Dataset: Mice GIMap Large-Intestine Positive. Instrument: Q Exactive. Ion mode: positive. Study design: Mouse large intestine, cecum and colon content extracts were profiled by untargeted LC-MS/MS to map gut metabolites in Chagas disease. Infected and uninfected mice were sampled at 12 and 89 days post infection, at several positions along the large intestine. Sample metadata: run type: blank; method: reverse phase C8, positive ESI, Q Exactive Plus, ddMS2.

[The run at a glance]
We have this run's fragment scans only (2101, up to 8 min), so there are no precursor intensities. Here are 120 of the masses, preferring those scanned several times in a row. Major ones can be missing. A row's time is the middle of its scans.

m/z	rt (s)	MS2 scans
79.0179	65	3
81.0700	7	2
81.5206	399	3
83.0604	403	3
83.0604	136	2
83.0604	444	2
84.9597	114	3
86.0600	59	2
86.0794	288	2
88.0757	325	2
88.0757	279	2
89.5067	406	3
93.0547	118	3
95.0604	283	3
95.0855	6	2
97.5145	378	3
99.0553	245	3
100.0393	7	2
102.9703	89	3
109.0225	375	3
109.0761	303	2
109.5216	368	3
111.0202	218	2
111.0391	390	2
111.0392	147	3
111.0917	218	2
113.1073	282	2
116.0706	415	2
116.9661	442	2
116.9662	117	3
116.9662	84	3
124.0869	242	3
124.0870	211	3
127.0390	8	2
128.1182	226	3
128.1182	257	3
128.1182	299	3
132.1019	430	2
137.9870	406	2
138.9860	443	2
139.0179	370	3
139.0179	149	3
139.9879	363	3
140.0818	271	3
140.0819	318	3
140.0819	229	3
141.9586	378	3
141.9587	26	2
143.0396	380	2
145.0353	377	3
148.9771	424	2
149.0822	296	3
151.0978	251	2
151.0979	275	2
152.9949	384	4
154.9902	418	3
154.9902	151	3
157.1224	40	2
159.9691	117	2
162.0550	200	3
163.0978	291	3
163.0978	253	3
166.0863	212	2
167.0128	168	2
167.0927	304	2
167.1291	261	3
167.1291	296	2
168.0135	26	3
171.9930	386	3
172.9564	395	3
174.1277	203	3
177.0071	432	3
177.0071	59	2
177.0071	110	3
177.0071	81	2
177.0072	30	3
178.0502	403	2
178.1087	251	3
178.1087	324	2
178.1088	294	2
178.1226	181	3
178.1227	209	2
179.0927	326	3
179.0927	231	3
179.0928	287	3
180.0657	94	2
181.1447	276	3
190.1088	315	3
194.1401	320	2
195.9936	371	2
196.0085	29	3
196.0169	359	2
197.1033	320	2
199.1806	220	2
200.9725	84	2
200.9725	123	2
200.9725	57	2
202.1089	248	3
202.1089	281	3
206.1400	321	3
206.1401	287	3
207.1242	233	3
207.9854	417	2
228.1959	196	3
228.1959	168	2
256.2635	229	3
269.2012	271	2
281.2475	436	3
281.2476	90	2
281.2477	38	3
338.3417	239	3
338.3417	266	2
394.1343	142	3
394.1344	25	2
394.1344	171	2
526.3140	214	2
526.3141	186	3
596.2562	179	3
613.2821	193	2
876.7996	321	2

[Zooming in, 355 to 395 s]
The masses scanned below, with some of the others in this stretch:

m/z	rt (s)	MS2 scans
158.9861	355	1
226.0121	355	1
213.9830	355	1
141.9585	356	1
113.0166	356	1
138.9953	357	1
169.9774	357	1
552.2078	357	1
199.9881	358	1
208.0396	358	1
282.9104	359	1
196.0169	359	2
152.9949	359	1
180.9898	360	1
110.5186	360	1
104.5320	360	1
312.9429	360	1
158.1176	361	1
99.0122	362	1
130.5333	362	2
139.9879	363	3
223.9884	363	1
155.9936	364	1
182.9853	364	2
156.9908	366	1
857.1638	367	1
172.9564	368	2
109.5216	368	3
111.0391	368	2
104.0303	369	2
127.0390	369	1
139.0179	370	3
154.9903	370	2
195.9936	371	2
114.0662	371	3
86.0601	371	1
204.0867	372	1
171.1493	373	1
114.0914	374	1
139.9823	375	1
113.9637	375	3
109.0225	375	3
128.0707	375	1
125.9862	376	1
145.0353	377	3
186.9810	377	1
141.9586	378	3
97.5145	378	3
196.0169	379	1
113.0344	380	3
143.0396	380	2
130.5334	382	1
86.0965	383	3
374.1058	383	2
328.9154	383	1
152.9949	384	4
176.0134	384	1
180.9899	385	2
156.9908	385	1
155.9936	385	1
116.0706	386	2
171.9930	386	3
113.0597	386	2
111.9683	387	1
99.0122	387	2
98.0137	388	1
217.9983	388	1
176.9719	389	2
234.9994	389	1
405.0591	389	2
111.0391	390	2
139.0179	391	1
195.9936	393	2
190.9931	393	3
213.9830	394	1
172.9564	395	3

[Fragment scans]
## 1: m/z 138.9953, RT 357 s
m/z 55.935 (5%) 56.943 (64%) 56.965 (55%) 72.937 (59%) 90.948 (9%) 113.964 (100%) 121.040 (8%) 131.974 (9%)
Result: Likely inorganic or metal-containing ion. (p = 0.80)

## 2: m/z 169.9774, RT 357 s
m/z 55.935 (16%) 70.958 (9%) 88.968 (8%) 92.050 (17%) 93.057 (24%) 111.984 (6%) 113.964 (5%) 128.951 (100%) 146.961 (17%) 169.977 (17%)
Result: Likely inorganic or metal-containing ion. (p = 0.80)

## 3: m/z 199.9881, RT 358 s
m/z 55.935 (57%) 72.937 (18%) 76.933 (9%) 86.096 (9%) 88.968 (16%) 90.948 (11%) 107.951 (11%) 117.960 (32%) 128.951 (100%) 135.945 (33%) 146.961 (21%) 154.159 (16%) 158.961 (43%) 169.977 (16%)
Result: Likely inorganic or metal-containing ion. (p = 0.80)

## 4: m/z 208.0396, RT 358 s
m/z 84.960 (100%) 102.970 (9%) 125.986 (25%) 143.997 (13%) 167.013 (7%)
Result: Reads as calcium adduct ion (CaC7H10N3O2+). (p = 0.67)

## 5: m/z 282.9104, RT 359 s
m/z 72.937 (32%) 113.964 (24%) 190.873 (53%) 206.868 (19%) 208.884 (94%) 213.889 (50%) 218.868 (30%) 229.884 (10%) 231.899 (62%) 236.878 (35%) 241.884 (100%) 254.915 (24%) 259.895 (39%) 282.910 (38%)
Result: Likely inorganic or metal-containing ion. (p = 0.80)

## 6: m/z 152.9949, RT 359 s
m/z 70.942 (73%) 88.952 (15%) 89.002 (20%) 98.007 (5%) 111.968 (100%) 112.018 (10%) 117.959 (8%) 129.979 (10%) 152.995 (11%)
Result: Likely inorganic or metal-containing ion. (p = 0.80)

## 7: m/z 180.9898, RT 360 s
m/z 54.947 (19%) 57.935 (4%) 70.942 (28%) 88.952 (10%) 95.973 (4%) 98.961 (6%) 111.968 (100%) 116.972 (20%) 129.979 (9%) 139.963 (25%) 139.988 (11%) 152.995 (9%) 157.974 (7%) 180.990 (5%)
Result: Likely inorganic or metal-containing ion. (p = 0.80)

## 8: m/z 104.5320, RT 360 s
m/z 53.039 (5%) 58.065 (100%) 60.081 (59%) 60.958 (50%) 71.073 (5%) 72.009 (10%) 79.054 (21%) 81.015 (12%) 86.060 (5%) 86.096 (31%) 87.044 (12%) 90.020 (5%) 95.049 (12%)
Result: No formula scored well. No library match.

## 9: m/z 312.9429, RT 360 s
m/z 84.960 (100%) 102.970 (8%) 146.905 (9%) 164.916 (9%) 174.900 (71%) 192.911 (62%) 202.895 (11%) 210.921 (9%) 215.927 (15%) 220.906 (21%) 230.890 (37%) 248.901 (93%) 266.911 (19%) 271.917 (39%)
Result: Likely inorganic or metal-containing ion. (p = 0.80)

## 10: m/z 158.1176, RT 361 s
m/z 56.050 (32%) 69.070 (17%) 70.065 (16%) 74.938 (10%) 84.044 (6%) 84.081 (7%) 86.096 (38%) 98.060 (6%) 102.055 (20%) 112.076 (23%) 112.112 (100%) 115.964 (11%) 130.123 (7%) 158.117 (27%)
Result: C8H16NO2+; most likely C8H15NO2 as [M+H]+. No structure assigned. (p = 0.85).
Possible structures for C8H15NO2 [M+H]+ (probability):
2-(ethenylamino)-4-methylpentanoic acid, C=CNC(CC(C)C)C(=O)O: 0.13
2-methyl-4-(2-methylpropyl)-1,3-oxazolidin-5-one, CC(C)CC1NC(C)OC1=O: 0.04
other: 0.83
Assigned peaks:
56.050 C3H6N+
69.070 C5H9+ (C3H7NO2 lost)
70.065 C4H8N+ (C4H8O2 lost)
84.044 C4H6NO+ (C4H10O lost)
84.081 C5H10N+ (C3H6O2 lost)
86.096 C5H12N+ (C3H4O2 lost)
98.060 C5H8NO+ (C3H8O lost)
102.055 C4H8NO2+ (C4H8 lost)
112.076 C6H10NO+ (C2H6O lost)
112.112 C7H14N+ (CH2O2 lost)
130.123 C7H16NO+ (CO lost)
158.117 C8H16NO2+ precursor

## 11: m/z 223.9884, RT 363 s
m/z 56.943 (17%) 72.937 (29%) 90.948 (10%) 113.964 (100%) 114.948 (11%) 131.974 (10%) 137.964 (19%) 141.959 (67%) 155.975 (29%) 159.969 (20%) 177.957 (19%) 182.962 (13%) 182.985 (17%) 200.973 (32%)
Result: Likely inorganic or metal-containing ion. (p = 0.80)

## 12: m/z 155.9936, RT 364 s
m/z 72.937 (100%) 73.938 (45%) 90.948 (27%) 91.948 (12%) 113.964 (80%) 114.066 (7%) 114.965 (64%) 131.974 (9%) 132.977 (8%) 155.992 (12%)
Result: Likely inorganic or metal-containing ion. (p = 0.80)

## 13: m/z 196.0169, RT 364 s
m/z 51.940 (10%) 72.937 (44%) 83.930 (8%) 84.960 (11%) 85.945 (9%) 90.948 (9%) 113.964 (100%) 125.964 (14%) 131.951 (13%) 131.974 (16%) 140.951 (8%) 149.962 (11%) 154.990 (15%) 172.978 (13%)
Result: Likely inorganic or metal-containing ion. (p = 0.80)

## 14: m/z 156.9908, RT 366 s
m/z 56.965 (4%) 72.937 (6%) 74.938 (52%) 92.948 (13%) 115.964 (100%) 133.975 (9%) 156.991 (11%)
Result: Likely inorganic or metal-containing ion. (p = 0.80)

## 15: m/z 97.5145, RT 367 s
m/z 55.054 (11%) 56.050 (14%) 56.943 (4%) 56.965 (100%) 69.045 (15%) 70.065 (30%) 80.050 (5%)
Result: No formula scored well. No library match.

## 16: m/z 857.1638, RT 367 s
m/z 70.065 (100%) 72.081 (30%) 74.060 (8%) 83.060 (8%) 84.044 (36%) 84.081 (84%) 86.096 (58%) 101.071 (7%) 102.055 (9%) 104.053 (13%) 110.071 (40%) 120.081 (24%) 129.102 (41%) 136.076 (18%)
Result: Fragments with one fitting formula: 136.076 C8H10NO+, 129.102 C6H13N2O+, 120.081 C8H10N+, 110.071 C5H8N3+, 102.055 C4H8NO2+, 101.071 C4H9N2O+, 86.096 C5H12N+, 84.081 C5H10N+, 84.044 C4H6NO+, 83.060 C4H7N2+, 74.060 C3H8NO+, 72.081 C4H10N+, 70.065 C4H8N+. No formula scored well. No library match.

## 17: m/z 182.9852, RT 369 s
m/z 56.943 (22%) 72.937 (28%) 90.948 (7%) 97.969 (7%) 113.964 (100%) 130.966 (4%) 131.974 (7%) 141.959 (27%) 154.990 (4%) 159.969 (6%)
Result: Likely inorganic or metal-containing ion. (p = 0.80)

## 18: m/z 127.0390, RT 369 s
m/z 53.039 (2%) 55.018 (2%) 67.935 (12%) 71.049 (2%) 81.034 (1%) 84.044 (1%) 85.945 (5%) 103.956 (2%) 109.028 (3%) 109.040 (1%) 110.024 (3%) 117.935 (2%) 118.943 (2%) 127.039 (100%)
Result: Ion formula C6H7O3+; adduct and structure open.

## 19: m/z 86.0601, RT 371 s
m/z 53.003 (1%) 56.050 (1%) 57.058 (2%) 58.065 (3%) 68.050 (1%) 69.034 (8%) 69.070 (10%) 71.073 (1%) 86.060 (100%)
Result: C4H8NO+; most likely C4H7NO as [M+H]+. No structure assigned. (p = 0.95).
Possible structures (probability):
2-Pyrrolidinone, OC1=NCCC1 as [M+H]+: 0.08
gamma-Aminobutyric acid, NCCCC(=O)O as [M+H-H2O]+: 0.04
other: 0.88
Assigned peaks:
56.050 C3H6N+ (CH2O lost)
58.065 C3H8N+ (CO lost)
68.050 C4H6N+ (H2O lost)
69.034 C4H5O+ (NH3 lost)
86.060 C4H8NO+ precursor

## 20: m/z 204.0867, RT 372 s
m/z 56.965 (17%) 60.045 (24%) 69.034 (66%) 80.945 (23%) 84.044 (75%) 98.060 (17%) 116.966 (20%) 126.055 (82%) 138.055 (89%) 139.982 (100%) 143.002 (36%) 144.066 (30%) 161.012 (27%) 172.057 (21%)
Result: Ion formula C8H14NO5+; adduct and structure open. (p = 1.00). Class: Organooxygen compounds.
Assigned peaks:
60.045 C2H6NO+
69.034 C4H5O+
84.044 C4H6NO+
98.060 C5H8NO+
126.055 C6H8NO2+ (C2H6O3 lost)
138.055 C7H8NO2+
144.066 C6H10NO3+ (C2H4O2 lost)

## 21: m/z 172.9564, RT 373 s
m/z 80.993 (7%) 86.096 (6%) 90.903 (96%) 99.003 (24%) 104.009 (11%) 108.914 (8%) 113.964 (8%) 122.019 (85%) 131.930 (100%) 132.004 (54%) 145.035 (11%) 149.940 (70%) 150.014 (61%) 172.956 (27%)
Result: Likely inorganic or metal-containing ion. (p = 0.80)

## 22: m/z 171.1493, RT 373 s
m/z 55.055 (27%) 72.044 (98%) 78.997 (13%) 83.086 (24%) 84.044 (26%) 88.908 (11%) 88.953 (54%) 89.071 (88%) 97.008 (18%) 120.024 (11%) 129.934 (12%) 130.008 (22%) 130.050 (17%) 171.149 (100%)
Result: C9H19N2O+; most likely C9H18N2O as [M+H]+. No structure assigned. (p = 0.86).
Possible structures for C9H18N2O [M+H]+ (probability):
3-Cyclohexyl-1,1-dimethylurea, CN(C)C(=O)NC1CCCCC1: 0.33
other: 0.67
Assigned peaks:
55.055 C4H7+
72.044 C3H6NO+ (C6H13N lost)
83.086 C6H11+ (C3H8N2O lost)
84.044 C4H6NO+ (C5H13N lost)
89.071 C3H9N2O+ (C6H10 lost)
171.149 C9H19N2O+ precursor

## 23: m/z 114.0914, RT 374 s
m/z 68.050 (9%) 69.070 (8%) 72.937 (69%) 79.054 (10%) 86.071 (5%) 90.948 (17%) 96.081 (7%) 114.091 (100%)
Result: C6H12NO+; most likely C6H11NO as [M+H]+. No structure assigned.

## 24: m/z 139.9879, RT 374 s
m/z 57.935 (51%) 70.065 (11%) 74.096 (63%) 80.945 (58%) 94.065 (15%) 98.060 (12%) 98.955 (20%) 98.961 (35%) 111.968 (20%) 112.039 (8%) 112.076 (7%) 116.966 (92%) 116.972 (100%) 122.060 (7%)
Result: Likely inorganic or metal-containing ion. (p = 0.80)

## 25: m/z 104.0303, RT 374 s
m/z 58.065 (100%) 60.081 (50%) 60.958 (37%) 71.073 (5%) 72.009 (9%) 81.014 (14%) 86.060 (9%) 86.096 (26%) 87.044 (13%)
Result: No formula scored well. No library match.

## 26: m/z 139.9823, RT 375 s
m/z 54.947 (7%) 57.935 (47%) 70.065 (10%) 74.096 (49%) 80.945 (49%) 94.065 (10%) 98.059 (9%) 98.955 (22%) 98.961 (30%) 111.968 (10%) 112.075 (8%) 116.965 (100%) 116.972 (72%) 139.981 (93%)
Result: Likely inorganic or metal-containing ion. (p = 0.80)

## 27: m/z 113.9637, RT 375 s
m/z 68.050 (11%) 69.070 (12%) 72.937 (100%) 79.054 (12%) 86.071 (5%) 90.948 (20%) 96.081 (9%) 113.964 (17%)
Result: Reads as iron adduct ion (FeC2H4NO+). (p = 0.97)

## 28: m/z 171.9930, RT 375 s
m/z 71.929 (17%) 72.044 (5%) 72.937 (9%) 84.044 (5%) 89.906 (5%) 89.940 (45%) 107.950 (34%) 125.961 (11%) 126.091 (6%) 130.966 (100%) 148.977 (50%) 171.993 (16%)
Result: Likely inorganic or metal-containing ion. (p = 0.80)

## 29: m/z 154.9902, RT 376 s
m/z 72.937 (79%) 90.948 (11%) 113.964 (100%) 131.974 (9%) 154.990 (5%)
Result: Likely inorganic or metal-containing ion. (p = 0.80)

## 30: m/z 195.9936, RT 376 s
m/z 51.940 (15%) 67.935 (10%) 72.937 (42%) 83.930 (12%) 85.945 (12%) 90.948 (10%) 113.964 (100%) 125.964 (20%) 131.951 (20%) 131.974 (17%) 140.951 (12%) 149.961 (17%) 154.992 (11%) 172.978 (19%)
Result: Likely inorganic or metal-containing ion. (p = 0.80)

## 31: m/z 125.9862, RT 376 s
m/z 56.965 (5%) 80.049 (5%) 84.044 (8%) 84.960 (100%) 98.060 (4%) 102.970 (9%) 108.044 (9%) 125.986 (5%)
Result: Reads as calcium adduct ion (CaC3H4NO2+). (p = 0.65)

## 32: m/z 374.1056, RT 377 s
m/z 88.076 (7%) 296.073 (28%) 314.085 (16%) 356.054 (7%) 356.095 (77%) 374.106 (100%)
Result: [M+Na]+ of C13H21NO10; a weak lead is N-Acetyl-9-O-acetylneuraminic acid, CC(=O)NC1C(O)CC(O)(C(=O)O)OC1C(O)C(O)COC(C)=O or something close to it. (p = 0.51).
Possible structures for C13H21NO10 [M+Na]+ (probability):
N-Acetyl-9-O-acetylneuraminic acid, CC(=O)NC1C(O)CC(O)(C(=O)O)OC1C(O)C(O)COC(C)=O: 0.20
7-O-Acetyl-N-acetylneuraminic acid, CC(=O)NC1C(O)CC(O)(C(=O)O)OC1C(OC(C)=O)C(O)CO: 0.14
CC(=O)NC1C(O)CC(O)(C(=O)O)OC1C(O)C(CO)OC(C)=O: 0.06
other: 0.60
Assigned peaks:
88.076 C4H10NO+
314.085 C11H17NNaO8+ (C2H4O2 lost)
356.095 C13H19NNaO9+ (H2O lost)
374.106 C13H21NNaO10+ precursor

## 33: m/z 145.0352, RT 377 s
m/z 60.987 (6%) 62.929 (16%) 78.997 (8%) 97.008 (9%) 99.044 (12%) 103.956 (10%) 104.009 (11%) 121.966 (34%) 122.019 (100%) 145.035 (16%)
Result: Likely inorganic or metal-containing ion. This scan alone may not settle the call. (p = 0.78)

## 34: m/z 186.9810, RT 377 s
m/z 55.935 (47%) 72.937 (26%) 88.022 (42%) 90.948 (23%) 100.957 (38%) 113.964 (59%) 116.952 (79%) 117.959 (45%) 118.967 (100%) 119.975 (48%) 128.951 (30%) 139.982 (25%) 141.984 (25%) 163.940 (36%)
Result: Likely inorganic or metal-containing ion. (p = 0.80)

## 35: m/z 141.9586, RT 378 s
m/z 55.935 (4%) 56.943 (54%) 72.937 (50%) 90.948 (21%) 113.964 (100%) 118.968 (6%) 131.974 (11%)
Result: Likely inorganic or metal-containing ion. (p = 0.80)

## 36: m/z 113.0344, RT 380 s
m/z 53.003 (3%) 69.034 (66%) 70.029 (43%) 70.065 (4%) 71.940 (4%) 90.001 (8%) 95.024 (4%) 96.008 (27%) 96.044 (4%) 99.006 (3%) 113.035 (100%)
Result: Ion formula C4H5N2O2+; adduct and structure open.

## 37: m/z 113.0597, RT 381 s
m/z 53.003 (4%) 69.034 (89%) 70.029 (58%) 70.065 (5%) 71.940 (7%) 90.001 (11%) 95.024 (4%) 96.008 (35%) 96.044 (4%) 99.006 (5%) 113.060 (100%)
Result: Ion formula C6H9O2+; adduct and structure open.

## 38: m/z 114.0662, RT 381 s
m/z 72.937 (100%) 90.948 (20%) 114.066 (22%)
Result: Ion formula probably C4H8N3O+. Some main peaks are unassigned, so the spectrum may be mixed.

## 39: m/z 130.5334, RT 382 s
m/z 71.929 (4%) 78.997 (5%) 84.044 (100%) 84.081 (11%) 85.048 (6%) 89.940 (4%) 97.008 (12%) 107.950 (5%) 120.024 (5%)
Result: No formula scored well. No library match.

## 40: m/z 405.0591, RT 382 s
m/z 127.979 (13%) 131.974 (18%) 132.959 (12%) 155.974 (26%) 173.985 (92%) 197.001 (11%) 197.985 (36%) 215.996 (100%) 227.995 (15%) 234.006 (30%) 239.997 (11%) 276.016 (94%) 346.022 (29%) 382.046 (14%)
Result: Losses from the precursor: C5H7NO3 to 276.016. No formula scored well. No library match.

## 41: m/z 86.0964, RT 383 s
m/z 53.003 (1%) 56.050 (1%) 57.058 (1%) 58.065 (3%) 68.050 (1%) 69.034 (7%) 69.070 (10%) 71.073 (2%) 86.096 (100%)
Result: C5H12N+; most likely C5H11N as [M+H]+. No structure assigned. (p = 0.76).
Possible structures for C5H11N [M+H]+ (probability):
pentan-3-imine, CCC(=N)CC: 0.06
pentan-2-imine, CCCC(C)=N: 0.04
other: 0.90
Assigned peaks:
56.050 C3H6N+ (C2H6 lost)
58.065 C3H8N+ (C2H4 lost)
69.070 C5H9+ (NH3 lost)
86.096 C5H12N+ precursor

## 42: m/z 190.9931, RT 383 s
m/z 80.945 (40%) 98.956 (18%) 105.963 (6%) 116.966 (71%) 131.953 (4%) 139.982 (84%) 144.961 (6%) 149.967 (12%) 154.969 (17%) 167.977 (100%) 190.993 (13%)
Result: Likely inorganic or metal-containing ion. (p = 0.80)

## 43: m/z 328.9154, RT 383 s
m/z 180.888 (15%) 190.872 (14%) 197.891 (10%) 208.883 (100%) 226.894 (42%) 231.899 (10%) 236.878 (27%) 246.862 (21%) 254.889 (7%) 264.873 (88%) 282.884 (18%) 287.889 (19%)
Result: Likely inorganic or metal-containing ion. (p = 0.80)

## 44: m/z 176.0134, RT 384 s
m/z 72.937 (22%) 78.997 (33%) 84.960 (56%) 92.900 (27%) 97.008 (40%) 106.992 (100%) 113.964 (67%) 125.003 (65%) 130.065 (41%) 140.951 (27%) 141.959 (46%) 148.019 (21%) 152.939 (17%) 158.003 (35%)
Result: Losses from the precursor: H2O to 158.003, CO to 148.019. No formula scored well. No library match.

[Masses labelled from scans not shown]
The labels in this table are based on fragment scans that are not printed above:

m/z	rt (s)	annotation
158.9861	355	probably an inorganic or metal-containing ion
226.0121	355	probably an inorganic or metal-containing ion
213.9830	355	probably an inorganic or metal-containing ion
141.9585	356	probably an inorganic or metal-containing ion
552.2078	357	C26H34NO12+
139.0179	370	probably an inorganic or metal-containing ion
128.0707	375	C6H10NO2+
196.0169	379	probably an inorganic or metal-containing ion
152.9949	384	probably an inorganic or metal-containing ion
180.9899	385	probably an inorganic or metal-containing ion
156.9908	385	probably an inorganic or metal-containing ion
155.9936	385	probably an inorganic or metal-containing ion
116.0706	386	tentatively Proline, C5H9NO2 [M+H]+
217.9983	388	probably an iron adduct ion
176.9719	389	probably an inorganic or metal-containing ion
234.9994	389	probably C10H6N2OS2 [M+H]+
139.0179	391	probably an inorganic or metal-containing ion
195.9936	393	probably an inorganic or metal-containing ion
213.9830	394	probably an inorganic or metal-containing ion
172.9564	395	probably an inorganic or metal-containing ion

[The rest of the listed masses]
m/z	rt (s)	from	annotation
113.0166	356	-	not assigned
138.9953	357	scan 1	probably an inorganic or metal-containing ion
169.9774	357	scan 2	probably an inorganic or metal-containing ion
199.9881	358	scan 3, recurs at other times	probably an inorganic or metal-containing ion (perhaps background, or a peak's tail)
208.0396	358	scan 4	probably a calcium adduct ion
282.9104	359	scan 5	probably an inorganic or metal-containing ion
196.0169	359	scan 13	probably an inorganic or metal-containing ion
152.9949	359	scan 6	probably an inorganic or metal-containing ion
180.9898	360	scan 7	probably an inorganic or metal-containing ion
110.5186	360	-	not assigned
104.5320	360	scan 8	not assigned
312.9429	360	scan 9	probably an inorganic or metal-containing ion
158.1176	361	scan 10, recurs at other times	probably C8H15NO2 [M+H]+ (perhaps background, or a peak's tail)
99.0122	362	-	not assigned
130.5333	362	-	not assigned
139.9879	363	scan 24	probably an inorganic or metal-containing ion
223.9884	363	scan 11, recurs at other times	probably an inorganic or metal-containing ion (perhaps background, or a peak's tail)
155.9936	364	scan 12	probably an inorganic or metal-containing ion
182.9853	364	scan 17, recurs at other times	probably an inorganic or metal-containing ion (perhaps background, or a peak's tail)
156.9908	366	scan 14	probably an inorganic or metal-containing ion
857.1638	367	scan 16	not assigned
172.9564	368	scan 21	probably an inorganic or metal-containing ion
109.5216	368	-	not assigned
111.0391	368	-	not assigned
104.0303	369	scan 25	not assigned
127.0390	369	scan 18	probably C6H7O3+
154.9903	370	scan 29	probably an inorganic or metal-containing ion
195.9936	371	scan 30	probably an inorganic or metal-containing ion
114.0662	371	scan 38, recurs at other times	tentatively C4H8N3O+ (the spectrum may be mixed) (perhaps background, or a peak's tail)
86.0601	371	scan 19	probably C4H7NO [M+H]+
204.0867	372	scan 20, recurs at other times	C8H14NO5+ (perhaps background, or a peak's tail)
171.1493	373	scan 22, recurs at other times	probably C9H18N2O [M+H]+ (perhaps background, or a peak's tail)
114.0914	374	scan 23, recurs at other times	probably C6H11NO [M+H]+ (perhaps background, or a peak's tail)
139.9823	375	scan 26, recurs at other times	probably an inorganic or metal-containing ion (perhaps background, or a peak's tail)
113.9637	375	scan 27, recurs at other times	probably an iron adduct ion (perhaps background, or a peak's tail)
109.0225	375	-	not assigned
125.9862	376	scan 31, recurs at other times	probably a calcium adduct ion (perhaps background, or a peak's tail)
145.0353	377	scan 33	probably an inorganic or metal-containing ion
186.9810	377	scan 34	probably an inorganic or metal-containing ion
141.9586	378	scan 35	probably an inorganic or metal-containing ion
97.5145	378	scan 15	not assigned
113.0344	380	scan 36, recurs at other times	probably C4H5N2O2+ (perhaps background, or a peak's tail)
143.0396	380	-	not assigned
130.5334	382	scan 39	not assigned
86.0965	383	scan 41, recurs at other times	probably C5H11N [M+H]+ (perhaps background, or a peak's tail)
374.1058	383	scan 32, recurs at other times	tentatively N-Acetyl-9-O-acetylneuraminic acid or an isomer, C13H21NO10 [M+Na]+ (perhaps background, or a peak's tail)
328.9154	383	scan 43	probably an inorganic or metal-containing ion
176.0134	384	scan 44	not assigned
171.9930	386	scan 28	probably an inorganic or metal-containing ion
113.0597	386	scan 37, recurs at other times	probably C6H9O2+ (perhaps background, or a peak's tail)
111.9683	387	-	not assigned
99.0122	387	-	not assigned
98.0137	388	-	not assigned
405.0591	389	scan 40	not assigned
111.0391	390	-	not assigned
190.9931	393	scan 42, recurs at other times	probably an inorganic or metal-containing ion (perhaps background, or a peak's tail)